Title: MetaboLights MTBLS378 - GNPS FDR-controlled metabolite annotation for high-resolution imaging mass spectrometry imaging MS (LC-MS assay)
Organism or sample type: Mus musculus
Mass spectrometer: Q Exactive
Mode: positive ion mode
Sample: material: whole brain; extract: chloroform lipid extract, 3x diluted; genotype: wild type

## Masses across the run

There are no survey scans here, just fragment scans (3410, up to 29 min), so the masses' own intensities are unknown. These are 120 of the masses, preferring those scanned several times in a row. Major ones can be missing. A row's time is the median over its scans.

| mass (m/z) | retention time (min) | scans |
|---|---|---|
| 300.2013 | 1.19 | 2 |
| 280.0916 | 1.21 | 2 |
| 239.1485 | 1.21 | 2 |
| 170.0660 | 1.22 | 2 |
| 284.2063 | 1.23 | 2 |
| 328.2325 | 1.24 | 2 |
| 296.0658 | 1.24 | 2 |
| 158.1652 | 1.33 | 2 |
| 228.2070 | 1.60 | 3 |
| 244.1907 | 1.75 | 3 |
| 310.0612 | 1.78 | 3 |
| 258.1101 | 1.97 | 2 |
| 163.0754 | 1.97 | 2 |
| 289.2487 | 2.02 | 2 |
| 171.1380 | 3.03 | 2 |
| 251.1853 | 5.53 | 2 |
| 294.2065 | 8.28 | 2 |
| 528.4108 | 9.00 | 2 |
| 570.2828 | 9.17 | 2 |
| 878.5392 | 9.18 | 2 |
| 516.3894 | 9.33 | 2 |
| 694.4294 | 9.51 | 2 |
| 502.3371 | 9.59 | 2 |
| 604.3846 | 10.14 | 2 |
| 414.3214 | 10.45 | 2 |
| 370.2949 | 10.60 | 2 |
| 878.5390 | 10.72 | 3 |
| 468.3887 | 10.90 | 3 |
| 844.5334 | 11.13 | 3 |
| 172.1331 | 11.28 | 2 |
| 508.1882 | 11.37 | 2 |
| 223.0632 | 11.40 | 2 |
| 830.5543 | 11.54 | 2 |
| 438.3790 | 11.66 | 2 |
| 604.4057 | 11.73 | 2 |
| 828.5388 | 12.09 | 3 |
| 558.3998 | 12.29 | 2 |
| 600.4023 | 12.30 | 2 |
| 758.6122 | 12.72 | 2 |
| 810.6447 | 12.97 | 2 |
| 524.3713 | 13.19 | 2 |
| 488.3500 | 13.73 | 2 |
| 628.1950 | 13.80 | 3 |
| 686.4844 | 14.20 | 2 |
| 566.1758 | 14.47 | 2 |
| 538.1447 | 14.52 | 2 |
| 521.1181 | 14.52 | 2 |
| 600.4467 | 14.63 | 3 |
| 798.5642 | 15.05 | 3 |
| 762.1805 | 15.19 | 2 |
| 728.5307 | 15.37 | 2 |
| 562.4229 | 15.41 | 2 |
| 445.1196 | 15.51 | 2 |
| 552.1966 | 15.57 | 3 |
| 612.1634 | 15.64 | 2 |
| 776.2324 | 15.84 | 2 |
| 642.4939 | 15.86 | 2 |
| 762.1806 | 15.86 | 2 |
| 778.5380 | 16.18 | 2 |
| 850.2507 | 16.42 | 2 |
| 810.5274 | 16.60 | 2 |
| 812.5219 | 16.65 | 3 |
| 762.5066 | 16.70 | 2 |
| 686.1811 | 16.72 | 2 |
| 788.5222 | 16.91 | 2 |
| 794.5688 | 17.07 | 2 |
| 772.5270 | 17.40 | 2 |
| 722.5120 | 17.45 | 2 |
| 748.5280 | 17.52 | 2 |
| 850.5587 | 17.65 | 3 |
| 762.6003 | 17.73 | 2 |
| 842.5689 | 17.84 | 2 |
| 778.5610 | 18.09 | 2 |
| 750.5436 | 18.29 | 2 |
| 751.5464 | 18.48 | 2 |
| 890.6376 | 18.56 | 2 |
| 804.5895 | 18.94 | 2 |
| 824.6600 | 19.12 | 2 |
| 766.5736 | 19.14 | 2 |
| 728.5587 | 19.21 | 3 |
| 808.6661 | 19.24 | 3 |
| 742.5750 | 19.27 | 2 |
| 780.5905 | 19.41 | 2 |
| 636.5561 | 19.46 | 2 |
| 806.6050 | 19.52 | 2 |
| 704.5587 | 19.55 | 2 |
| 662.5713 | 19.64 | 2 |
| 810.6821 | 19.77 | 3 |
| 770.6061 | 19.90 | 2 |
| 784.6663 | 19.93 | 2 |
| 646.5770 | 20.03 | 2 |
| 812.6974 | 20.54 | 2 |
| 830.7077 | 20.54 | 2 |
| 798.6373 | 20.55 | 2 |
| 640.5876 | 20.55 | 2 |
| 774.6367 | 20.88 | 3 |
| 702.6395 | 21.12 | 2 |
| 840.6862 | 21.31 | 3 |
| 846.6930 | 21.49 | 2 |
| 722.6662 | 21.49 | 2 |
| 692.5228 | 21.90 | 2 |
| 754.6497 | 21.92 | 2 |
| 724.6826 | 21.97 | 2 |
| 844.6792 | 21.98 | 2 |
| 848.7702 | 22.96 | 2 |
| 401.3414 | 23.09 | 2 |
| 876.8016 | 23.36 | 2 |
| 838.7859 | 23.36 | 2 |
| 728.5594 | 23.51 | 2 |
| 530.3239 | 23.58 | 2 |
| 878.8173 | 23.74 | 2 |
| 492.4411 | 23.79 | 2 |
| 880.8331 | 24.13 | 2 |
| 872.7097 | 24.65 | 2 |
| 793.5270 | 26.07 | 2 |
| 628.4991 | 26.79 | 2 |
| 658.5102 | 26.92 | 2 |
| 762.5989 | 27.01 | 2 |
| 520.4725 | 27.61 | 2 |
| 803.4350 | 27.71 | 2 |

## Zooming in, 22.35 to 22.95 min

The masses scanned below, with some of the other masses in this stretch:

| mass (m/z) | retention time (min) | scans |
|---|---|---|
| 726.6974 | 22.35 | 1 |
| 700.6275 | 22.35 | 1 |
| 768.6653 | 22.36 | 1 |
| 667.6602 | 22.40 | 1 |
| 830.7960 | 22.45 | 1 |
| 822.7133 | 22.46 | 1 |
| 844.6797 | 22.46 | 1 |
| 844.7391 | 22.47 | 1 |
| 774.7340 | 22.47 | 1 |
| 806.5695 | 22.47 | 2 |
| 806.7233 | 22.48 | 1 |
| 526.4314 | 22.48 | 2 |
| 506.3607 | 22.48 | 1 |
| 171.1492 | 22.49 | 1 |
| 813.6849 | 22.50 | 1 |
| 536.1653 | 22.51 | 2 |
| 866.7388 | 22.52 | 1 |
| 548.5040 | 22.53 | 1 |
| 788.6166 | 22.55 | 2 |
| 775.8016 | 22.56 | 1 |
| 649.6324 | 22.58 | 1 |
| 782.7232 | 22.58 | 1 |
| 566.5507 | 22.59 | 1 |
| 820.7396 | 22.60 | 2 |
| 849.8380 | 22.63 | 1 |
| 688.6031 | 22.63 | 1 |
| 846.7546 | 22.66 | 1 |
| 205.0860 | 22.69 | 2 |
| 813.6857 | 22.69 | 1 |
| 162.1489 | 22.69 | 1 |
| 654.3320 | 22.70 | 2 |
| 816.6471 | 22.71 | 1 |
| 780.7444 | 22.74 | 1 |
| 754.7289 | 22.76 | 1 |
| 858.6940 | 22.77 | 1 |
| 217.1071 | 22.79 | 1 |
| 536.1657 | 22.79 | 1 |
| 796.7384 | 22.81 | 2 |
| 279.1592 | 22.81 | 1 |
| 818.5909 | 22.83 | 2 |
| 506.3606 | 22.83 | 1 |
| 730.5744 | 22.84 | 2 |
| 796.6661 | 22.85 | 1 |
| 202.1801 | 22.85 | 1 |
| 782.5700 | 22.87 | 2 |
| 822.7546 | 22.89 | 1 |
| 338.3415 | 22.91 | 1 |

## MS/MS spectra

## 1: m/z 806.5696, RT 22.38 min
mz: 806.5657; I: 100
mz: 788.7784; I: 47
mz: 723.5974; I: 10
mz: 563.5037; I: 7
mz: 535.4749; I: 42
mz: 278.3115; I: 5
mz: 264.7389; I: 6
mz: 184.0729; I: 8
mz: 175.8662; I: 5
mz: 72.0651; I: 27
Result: Tentative composition C46H81NO8P+.

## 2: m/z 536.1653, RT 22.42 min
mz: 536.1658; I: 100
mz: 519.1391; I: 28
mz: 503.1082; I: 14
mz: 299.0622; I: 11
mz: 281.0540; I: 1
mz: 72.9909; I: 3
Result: Likely siloxane background ion. This scan alone may not settle the call.

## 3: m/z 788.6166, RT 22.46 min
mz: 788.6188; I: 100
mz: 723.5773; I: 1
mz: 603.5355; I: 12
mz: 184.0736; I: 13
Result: Ion C44H87NO8P+, likely [M+H]+ of C44H86NO8P; structure open. Likely class: Glycerophospholipids.
Fragment ions:
- 184.0736 = C5H15NO4P+
- 603.5355 = C39H71O4+
- 788.6188 = C44H87NO8P+ precursor

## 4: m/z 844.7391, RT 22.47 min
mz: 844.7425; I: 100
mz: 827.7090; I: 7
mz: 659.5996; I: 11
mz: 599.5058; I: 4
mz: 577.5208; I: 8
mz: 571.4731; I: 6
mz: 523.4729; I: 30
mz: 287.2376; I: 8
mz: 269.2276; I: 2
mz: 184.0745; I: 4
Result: triacylglycerol; TG 50:4; C53H94O6; [M+NH4]+.
Fragment ions:
- 269.2276 = C20H29+
- 287.2376 = C20H31O+
- 523.4729 = C33H63O4+
- 571.4731 = C37H63O4+
- 577.5208 = C37H69O4+
- 599.5058 = C39H67O4+
- 659.5996 = C43H79O4+ (C10H19NO2 lost)
- 827.7090 = C53H95O6+ (NH3 lost)
- 844.7425 = C53H98NO6+ precursor

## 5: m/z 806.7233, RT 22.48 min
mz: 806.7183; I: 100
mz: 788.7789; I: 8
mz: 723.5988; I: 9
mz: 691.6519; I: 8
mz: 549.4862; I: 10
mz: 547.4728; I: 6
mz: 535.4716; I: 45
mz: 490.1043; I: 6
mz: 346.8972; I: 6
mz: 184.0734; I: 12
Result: [M+NH4]+ of TG 47:2, C50H92O6 (rule-based lipid annotation).
Fragment ions:
- 535.4716 = C34H63O4+
- 547.4728 = C35H63O4+
- 549.4862 = C35H65O4+
- 806.7183 = C50H96NO6+ precursor

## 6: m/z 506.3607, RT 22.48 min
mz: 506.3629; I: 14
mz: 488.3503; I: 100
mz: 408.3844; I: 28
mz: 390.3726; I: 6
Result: Ion C26H53NO6P+, likely [M+H]+ of C26H52NO6P; structure open. Likely class: Sphingolipids.
Fragment ions:
- 408.3844 = C26H50NO2+ (H3PO4 lost)
- 488.3503 = C26H51NO5P+ (H2O lost)
- 506.3629 = C26H53NO6P+ precursor

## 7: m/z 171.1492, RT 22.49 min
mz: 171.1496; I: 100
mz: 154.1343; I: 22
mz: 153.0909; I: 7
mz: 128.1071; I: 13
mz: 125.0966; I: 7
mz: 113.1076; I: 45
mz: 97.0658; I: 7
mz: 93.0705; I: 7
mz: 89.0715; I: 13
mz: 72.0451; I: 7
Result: Ion C9H19N2O+, likely [M+H]+ of C9H18N2O; structure open.
Fragment ions:
- 72.0451 = C3H6NO+ (C6H13N lost)
- 89.0715 = C3H9N2O+ (C6H10 lost)
- 93.0705 = C7H9+
- 97.0658 = C6H9O+ (C3H10N2 lost)
- 113.1076 = C6H13N2+ (C3H6O lost)
- 125.0966 = C8H13O+ (CH6N2 lost)
- 128.1071 = C7H14NO+ (C2H5N lost)
- 171.1496 = C9H19N2O+ precursor

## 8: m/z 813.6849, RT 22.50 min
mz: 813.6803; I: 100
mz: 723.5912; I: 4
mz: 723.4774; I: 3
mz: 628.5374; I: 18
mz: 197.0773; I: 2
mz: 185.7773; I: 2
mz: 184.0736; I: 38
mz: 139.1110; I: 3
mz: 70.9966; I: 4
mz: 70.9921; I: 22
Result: Lipid: SM 42:2;O2 (C47H93N2O6P, [M+H]+). Only the total of carbons and double bonds is known.
Fragment ions:
- 139.1110 = C9H15O+
- 184.0736 = C5H15NO4P+
- 813.6803 = C47H94N2O6P+ precursor

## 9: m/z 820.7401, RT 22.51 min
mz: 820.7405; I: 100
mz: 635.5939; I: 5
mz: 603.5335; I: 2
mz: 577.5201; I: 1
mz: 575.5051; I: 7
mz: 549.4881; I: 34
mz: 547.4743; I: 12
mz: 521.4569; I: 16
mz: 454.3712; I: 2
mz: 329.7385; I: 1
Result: triacylglycerol; TG 48:2; C51H94O6; [M+NH4]+.
Fragment ions:
- 521.4569 = C33H61O4+
- 547.4743 = C35H63O4+
- 549.4881 = C35H65O4+
- 575.5051 = C37H67O4+
- 577.5201 = C37H69O4+
- 603.5335 = C39H71O4+
- 635.5939 = C41H79O4+ (C10H19NO2 lost)
- 820.7405 = C51H98NO6+ precursor

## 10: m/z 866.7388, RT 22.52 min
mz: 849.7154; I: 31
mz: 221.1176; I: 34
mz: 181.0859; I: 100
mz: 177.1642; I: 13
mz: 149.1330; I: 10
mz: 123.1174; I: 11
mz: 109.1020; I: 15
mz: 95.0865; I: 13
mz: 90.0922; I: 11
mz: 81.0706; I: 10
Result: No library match. No formula scored well. Mass differences fit NH3 to 849.7154. By mass alone: 149.1330 C11H17+, 123.1174 C9H15+, 109.1020 C8H13+, 95.0865 C7H11+, 90.0922 C4H12NO+, 81.0706 C6H9+.

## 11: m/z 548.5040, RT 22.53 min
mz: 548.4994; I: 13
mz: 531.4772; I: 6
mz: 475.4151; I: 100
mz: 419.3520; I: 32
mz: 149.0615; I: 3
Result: [M+NH4]+ of C35H62O3; probably Irganox 1076, CCCCCCCCCCCCCCCCCCOC(=O)CCc1cc(C(C)(C)C)c(O)c(C(C)(C)C)c1 or a near isomer. Likely class: Fatty Acyls.
Fragment ions:
- 419.3520 = C27H47O3+ (C8H19N lost)
- 475.4151 = C31H55O3+ (C4H11N lost)
- 531.4772 = C35H63O3+ (NH3 lost)
- 548.4994 = C35H66NO3+ precursor

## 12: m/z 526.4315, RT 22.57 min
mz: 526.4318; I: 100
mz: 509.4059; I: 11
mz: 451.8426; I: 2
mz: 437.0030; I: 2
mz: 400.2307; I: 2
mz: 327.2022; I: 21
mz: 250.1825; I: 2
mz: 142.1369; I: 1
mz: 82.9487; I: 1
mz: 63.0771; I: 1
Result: Ion C27H60NO8+, likely [M+NH4]+ of C27H56O8; structure open. Likely class: Organooxygen compounds. This scan alone may not settle the call.
Fragment ions:
- 250.1825 = C15H24NO2+
- 327.2022 = C14H31O8+ (C13H29N lost)
- 509.4059 = C27H57O8+ (NH3 lost)
- 526.4318 = C27H60NO8+ precursor

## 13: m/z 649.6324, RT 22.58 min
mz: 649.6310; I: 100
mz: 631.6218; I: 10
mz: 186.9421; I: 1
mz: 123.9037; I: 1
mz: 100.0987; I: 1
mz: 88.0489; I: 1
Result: Likely the lipid Cer 42:2;O2 (C42H81NO3, [M+H]+). The selected precursor is its M+1 isotope peak.

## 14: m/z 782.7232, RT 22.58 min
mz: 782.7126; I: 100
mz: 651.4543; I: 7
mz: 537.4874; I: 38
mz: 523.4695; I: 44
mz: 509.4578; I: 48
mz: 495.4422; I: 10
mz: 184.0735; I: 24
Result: triacylglycerol; TG 45:0; C48H92O6; [M+NH4]+.
Fragment ions:
- 495.4422 = C31H59O4+
- 509.4578 = C32H61O4+
- 523.4695 = C33H63O4+
- 537.4874 = C34H65O4+

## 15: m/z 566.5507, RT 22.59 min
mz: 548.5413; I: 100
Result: Tentatively the lipid Cer 36:1;O2 (C36H71NO3, [M+H]+).
Fragment ions:
- 548.5413 = C36H70NO2+ (H2O lost)

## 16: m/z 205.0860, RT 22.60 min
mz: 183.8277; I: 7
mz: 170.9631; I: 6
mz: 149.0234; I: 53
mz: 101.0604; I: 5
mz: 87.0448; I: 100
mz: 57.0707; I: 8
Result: Ion formula C12H13O3+; adduct and structure open.
Fragment ions:
- 57.0707 = C4H9+ (C8H4O3 lost)
- 87.0448 = C4H7O2+ (C8H6O lost)
- 101.0604 = C5H9O2+ (C7H4O lost)
- 149.0234 = C8H5O3+ (C4H8 lost)

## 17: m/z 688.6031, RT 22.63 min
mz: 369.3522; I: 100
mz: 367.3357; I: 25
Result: Fragments are those of a cholesteryl ester. Mass fits CE 20:5, C47H74O2, as [M+NH4]+. Double-bond position and branching are not determined.
Fragment ions:
- 367.3357 = C27H43+
- 369.3522 = C27H45+

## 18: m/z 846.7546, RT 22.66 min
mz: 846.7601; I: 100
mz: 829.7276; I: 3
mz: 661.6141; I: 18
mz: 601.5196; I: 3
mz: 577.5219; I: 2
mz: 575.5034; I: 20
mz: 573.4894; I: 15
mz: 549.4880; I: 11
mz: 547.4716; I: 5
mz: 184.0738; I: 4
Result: [M+NH4]+ of TG 50:3, C53H96O6 (rule-based lipid annotation). Sum composition; the individual chains are not resolved.
Fragment ions:
- 547.4716 = C35H63O4+
- 549.4880 = C35H65O4+
- 573.4894 = C37H65O4+
- 575.5034 = C37H67O4+
- 577.5219 = C37H69O4+
- 601.5196 = C39H69O4+
- 661.6141 = C43H81O4+ (C10H19NO2 lost)
- 829.7276 = C53H97O6+ (NH3 lost)
- 846.7601 = C53H100NO6+ precursor

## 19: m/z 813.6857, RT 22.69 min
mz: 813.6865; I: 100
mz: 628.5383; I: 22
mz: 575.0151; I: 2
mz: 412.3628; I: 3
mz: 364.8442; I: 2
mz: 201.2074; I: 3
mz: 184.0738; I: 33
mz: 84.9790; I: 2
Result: [M+H]+ of SM 42:2;O2, C47H93N2O6P (rule-based lipid annotation).
Fragment ions:
- 184.0738 = C5H15NO4P+
- 813.6865 = C47H94N2O6P+ precursor

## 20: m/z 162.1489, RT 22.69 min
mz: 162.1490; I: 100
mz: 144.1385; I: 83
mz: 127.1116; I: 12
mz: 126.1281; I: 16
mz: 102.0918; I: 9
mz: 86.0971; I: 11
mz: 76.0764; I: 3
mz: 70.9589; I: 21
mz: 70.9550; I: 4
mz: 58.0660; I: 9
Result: Ion formula C8H20NO2+; adduct and structure open.
Fragment ions:
- 58.0660 = C3H8N+ (C5H12O2 lost)
- 76.0764 = C3H10NO+ (C5H10O lost)
- 86.0971 = C5H12N+ (C3H8O2 lost)
- 102.0918 = C5H12NO+ (C3H8O lost)
- 126.1281 = C8H16N+ (2 H2O lost)
- 127.1116 = C8H15O+ (H2O + NH3 lost)
- 144.1385 = C8H18NO+ (H2O lost)
- 162.1490 = C8H20NO2+ precursor

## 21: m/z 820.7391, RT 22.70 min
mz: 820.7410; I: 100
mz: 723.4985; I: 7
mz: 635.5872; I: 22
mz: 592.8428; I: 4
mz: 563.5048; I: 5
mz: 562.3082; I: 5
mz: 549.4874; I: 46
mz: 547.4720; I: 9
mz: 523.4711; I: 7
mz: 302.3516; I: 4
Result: Ion formula C51H98NO6+; adduct and structure open. Likely class: Glycerolipids.
Fragment ions:
- 523.4711 = C33H63O4+
- 547.4720 = C35H63O4+
- 549.4874 = C35H65O4+
- 563.5048 = C36H67O4+
- 820.7410 = C51H98NO6+ precursor

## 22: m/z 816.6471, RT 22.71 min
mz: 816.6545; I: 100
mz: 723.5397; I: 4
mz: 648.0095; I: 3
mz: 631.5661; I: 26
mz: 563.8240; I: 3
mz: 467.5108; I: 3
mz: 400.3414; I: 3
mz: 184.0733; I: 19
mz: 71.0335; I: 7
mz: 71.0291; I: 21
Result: PC 38:1, C46H90NO8P, [M+H]+; phosphatidylcholine by its class-specific fragments.
Fragment ions:
- 184.0733 = C5H15NO4P+
- 400.3414 = C23H46NO4+
- 631.5661 = C41H75O4+
- 816.6545 = C46H91NO8P+ precursor

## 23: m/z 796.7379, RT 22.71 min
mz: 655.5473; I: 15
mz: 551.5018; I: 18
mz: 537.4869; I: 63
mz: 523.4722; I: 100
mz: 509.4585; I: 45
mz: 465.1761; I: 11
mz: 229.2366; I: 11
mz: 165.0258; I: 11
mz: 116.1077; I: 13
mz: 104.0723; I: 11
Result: Ion formula C49H98NO6+; adduct and structure open. Likely class: Glycerolipids.
Fragment ions:
- 509.4585 = C32H61O4+
- 523.4722 = C33H63O4+
- 537.4869 = C34H65O4+
- 551.5018 = C35H67O4+

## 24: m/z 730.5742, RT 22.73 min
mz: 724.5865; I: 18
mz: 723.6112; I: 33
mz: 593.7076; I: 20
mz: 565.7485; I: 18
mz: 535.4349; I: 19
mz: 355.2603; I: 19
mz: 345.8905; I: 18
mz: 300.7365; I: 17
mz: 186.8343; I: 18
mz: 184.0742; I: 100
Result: Tentative composition C41H81NO7P+. Some main peaks are unassigned, so the spectrum may be mixed.

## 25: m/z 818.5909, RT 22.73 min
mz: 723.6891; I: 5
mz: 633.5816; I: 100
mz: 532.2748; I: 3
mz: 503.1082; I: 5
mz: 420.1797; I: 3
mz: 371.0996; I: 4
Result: Fragments are those of a phosphatidylserine. Mass fits PS 38:1, C44H84NO10P, as [M+H]+. Only the total of carbons and double bonds is known.
Fragment ions:
- 633.5816 = C41H77O4+ (C3H8NO6P lost)

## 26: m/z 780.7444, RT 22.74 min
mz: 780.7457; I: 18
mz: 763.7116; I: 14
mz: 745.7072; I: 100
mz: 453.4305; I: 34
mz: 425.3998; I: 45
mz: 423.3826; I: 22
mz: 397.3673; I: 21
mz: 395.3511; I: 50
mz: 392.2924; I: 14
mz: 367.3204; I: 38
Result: Tentative composition C49H98NO5+.
Fragment ions:
- 367.3204 = C23H43O3+
- 395.3511 = C25H47O3+
- 397.3673 = C25H49O3+
- 423.3826 = C27H51O3+
- 425.3998 = C27H53O3+
- 453.4305 = C29H57O3+
- 745.7072 = C49H93O4+ (H2O + NH3 lost)
- 763.7116 = C49H95O5+ (NH3 lost)
- 780.7457 = C49H98NO5+ precursor

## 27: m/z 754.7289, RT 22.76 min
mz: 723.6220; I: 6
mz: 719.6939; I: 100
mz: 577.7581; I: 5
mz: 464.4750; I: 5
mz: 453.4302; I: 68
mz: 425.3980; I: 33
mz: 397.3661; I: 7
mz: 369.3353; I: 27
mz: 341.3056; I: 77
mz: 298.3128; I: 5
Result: [M+NH4]+ of DG 44:0, C47H92O5 (rule-based lipid annotation). Only the total of carbons and double bonds is known.
Fragment ions:
- 298.3128 = C19H40NO+
- 341.3056 = C21H41O3+
- 369.3353 = C23H45O3+
- 397.3661 = C25H49O3+
- 425.3980 = C27H53O3+
- 453.4302 = C29H57O3+
- 719.6939 = C47H91O4+ (H2O + NH3 lost)

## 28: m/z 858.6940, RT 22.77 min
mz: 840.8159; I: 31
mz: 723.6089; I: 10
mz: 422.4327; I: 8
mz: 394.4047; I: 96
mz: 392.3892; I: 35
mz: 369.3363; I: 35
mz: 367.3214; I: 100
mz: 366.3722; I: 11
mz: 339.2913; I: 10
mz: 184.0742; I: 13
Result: Tentative composition C49H97NO8P+. Likely class: Glycerophospholipids.
Fragment ions:
- 184.0742 = C5H15NO4P+
- 339.2913 = C21H39O3+
- 366.3722 = C24H48NO+
- 367.3214 = C23H43O3+
- 369.3363 = C23H45O3+
- 392.3892 = C26H50NO+
- 394.4047 = C26H52NO+
- 422.4327 = C28H56NO+

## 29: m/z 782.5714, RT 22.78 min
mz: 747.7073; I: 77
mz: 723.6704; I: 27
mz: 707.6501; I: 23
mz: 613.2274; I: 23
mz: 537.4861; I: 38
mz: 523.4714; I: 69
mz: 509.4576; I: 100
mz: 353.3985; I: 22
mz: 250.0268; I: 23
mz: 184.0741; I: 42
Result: Likely the lipid PC 36:4 (C44H80NO8P, [M+H]+).
Fragment ions:
- 184.0741 = C5H15NO4P+
- 509.4576 = C32H61O4+
- 523.4714 = C33H63O4+
- 537.4861 = C34H65O4+

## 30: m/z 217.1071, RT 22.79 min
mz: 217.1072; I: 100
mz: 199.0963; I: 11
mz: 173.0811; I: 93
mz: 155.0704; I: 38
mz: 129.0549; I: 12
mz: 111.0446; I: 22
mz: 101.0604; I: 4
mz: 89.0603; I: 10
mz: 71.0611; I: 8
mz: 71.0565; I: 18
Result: Ion formula C10H17O5+; adduct and structure open. This scan alone may not settle the call.
Fragment ions:
- 89.0603 = C4H9O2+ (C6H8O3 lost)
- 101.0604 = C5H9O2+ (C5H8O3 lost)
- 111.0446 = C6H7O2+ (C4H10O3 lost)
- 129.0549 = C6H9O3+ (C4H8O2 lost)
- 155.0704 = C8H11O3+ (C2H6O2 lost)
- 173.0811 = C8H13O4+ (C2H4O lost)
- 199.0963 = C10H15O4+ (H2O lost)
- 217.1072 = C10H17O5+ precursor

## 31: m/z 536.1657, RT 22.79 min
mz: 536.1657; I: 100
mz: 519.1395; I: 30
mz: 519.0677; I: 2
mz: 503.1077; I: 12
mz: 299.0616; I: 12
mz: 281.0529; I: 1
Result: Likely siloxane background ion. This scan alone may not settle the call.

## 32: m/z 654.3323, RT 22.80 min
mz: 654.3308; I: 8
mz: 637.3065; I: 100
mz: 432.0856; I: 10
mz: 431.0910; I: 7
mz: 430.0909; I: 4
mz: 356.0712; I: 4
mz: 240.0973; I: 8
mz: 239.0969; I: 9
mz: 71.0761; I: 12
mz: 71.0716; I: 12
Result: [M+NH4]+ of C33H50O8P2; best candidate, uncertain: CC(C)(C)c1ccc(OP2(=O)OCC3(CO2)COP(=O)(Oc2ccc(C(C)(C)C)cc2C(C)(C)C)OC3)c(C(C)(C)C)c1. This scan alone may not settle the call.
Possible structures for C33H50O8P2 [M+NH4]+ (probability):
- 0.60 CC(C)(C)c1ccc(OP2(=O)OCC3(CO2)COP(=O)(Oc2ccc(C(C)(C)C)cc2C(C)(C)C)OC3)c(C(C)(C)C)c1
- 0.40 none of these
Fragment ions:
- 637.3065 = C33H51O8P2+ (NH3 lost)
- 654.3308 = C33H54NO8P2+ precursor

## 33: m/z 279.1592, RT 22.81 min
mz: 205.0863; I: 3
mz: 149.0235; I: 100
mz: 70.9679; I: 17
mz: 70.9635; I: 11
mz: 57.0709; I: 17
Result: [M+H]+ of C16H22O4; a weak lead is Dibutyl phthalate, CCCCOC(=O)c1ccccc1C(=O)OCCCC or something close to it. Likely class: Benzene and substituted derivatives.
Fragment ions:
- 57.0709 = C4H9+
- 149.0235 = C8H5O3+ (C8H18O lost)

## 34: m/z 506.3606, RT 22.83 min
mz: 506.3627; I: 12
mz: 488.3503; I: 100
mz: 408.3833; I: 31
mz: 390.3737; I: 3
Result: Ion C26H53NO6P+, likely [M+H]+ of C26H52NO6P; structure open. Likely class: Sphingolipids.
Fragment ions:
- 408.3833 = C26H50NO2+ (H3PO4 lost)
- 488.3503 = C26H51NO5P+ (H2O lost)
- 506.3627 = C26H53NO6P+ precursor

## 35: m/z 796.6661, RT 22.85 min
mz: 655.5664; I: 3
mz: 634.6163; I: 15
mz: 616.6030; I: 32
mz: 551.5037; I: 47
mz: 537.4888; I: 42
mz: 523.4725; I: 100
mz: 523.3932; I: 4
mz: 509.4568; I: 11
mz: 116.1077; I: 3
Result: Lipid HexCer 41:1;O3 (C47H91NO9, [M+H-H2O]+); chains and positions are not fixed.
Fragment ions:
- 509.4568 = C32H61O4+
- 523.4725 = C33H63O4+
- 537.4888 = C34H65O4+
- 551.5037 = C35H67O4+
- 616.6030 = C41H78NO2+ (C6H12O6 lost)
- 634.6163 = C41H80NO3+ (C6H10O5 lost)

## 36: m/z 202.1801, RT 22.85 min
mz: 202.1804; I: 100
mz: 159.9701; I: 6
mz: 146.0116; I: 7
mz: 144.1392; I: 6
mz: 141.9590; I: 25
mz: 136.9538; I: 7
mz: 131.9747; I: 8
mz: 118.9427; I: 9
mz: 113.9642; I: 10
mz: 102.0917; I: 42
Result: Ion formula C11H24NO2+; adduct and structure open. This scan alone may not settle the call.

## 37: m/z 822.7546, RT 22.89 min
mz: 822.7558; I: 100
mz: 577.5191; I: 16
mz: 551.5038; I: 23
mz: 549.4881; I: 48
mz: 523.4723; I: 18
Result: Level 3: TG 48:1 | C51H96O6 | [M+NH4]+.
Fragment ions:
- 523.4723 = C33H63O4+
- 549.4881 = C35H65O4+
- 551.5038 = C35H67O4+
- 577.5191 = C37H69O4+
- 822.7558 = C51H100NO6+ precursor

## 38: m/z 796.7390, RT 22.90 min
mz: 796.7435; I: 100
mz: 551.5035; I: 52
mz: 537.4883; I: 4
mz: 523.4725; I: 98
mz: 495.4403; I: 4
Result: Level 3: TG 46:0 | C49H94O6 | [M+NH4]+. Only the total of carbons and double bonds is known.
Fragment ions:
- 495.4403 = C31H59O4+
- 523.4725 = C33H63O4+
- 537.4883 = C34H65O4+
- 551.5035 = C35H67O4+
- 796.7435 = C49H98NO6+ precursor

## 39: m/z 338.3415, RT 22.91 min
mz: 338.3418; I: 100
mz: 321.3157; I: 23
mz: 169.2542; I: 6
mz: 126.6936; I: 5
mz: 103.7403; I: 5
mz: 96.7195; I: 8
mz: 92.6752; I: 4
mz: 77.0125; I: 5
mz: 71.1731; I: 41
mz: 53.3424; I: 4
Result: Ion formula C22H44NO+; adduct and structure open. This scan alone may not settle the call.

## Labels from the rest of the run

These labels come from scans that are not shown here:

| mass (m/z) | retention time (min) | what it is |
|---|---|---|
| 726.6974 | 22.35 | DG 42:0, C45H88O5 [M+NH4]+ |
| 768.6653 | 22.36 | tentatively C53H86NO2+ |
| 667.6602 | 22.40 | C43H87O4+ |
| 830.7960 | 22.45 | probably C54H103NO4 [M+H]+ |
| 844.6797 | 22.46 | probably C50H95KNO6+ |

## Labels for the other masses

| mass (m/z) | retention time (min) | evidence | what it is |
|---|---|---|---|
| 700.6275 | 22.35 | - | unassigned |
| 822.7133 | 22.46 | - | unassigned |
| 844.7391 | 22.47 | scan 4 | TG 50:4, C53H94O6 [M+NH4]+ |
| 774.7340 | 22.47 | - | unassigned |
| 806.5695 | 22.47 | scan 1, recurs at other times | tentatively C46H81NO8P+ (perhaps background, or a peak's tail) |
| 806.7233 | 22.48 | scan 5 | TG 47:2, C50H92O6 [M+NH4]+ |
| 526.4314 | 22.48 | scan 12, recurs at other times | probably C27H56O8 [M+NH4]+ (perhaps background, or a peak's tail) |
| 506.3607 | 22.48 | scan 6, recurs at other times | probably C26H52NO6P [M+H]+ (perhaps background, or a peak's tail) |
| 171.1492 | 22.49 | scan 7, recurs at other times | probably C9H18N2O [M+H]+ (perhaps background, or a peak's tail) |
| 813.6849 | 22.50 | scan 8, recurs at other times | SM 42:2;O2, C47H93N2O6P [M+H]+ (perhaps background, or a peak's tail) |
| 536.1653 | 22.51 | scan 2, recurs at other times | probably a siloxane background ion (perhaps background, or a peak's tail) |
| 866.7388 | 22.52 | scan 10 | unassigned |
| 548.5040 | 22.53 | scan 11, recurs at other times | likely Irganox 1076 or an isomer, C35H62O3 [M+NH4]+, usually a lab contaminant (perhaps background, or a peak's tail) |
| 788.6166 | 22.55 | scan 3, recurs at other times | probably C44H86NO8P [M+H]+ (perhaps background, or a peak's tail) |
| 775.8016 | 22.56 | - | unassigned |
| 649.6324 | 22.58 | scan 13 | perhaps an isotope peak of C42H82NO3+ |
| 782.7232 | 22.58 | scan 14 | TG 45:0, C48H92O6 [M+NH4]+ |
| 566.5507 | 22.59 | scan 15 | tentatively Cer 36:1;O2, C36H71NO3 [M+H]+ |
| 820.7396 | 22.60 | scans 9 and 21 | TG 48:2, C51H94O6 [M+NH4]+ |
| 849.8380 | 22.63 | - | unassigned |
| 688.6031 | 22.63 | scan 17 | CE 20:5, C47H74O2 [M+NH4]+ |
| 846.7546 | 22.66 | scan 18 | TG 50:3, C53H96O6 [M+NH4]+ |
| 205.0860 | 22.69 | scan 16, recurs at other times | C12H13O3+ (perhaps background, or a peak's tail) |
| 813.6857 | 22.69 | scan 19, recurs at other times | SM 42:2;O2, C47H93N2O6P [M+H]+ (perhaps background, or a peak's tail) |
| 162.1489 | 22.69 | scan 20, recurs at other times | C8H20NO2+ (perhaps background, or a peak's tail) |
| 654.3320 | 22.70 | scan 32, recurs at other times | tentatively CC(C)(C)c1ccc(OP2(=O)OCC3(CO2)COP(=O)(Oc2ccc(C(C)(C)C)cc2C(C)(C)C)OC3)c(C(C)(C)C)c1, C33H50O8P2 [M+NH4]+, usually a lab contaminant (perhaps background, or a peak's tail) |
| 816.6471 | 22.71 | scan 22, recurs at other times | PC 38:1, C46H90NO8P [M+H]+ (perhaps background, or a peak's tail) |
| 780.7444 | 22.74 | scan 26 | tentatively C49H98NO5+ |
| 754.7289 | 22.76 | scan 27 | DG 44:0, C47H92O5 [M+NH4]+ |
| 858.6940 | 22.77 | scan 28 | tentatively C49H97NO8P+ |
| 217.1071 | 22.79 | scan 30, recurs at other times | probably C10H17O5+ (perhaps background, or a peak's tail) |
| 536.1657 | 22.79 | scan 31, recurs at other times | probably a siloxane background ion (perhaps background, or a peak's tail) |
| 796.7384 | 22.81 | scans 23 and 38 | TG 46:0, C49H94O6 [M+NH4]+ |
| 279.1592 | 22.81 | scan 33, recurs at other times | tentatively Dibutyl phthalate or an isomer, C16H22O4 [M+H]+, usually a lab contaminant (perhaps background, or a peak's tail) |
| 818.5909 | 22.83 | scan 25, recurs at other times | PS 38:1, C44H84NO10P [M+H]+ (perhaps background, or a peak's tail) |
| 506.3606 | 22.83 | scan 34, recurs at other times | probably C26H52NO6P [M+H]+ (perhaps background, or a peak's tail) |
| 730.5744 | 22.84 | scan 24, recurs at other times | tentatively C41H81NO7P+ (the spectrum may be mixed) (perhaps background, or a peak's tail) |
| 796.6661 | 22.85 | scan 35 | HexCer 41:1;O3, C47H91NO9 [M+H-H2O]+ |
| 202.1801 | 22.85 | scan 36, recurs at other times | probably C11H24NO2+ (perhaps background, or a peak's tail) |
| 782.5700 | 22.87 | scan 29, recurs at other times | likely PC 36:4, C44H80NO8P [M+H]+ (perhaps background, or a peak's tail) |
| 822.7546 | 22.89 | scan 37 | TG 48:1, C51H96O6 [M+NH4]+ |
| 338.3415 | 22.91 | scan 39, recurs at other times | probably C22H44NO+ (perhaps background, or a peak's tail) |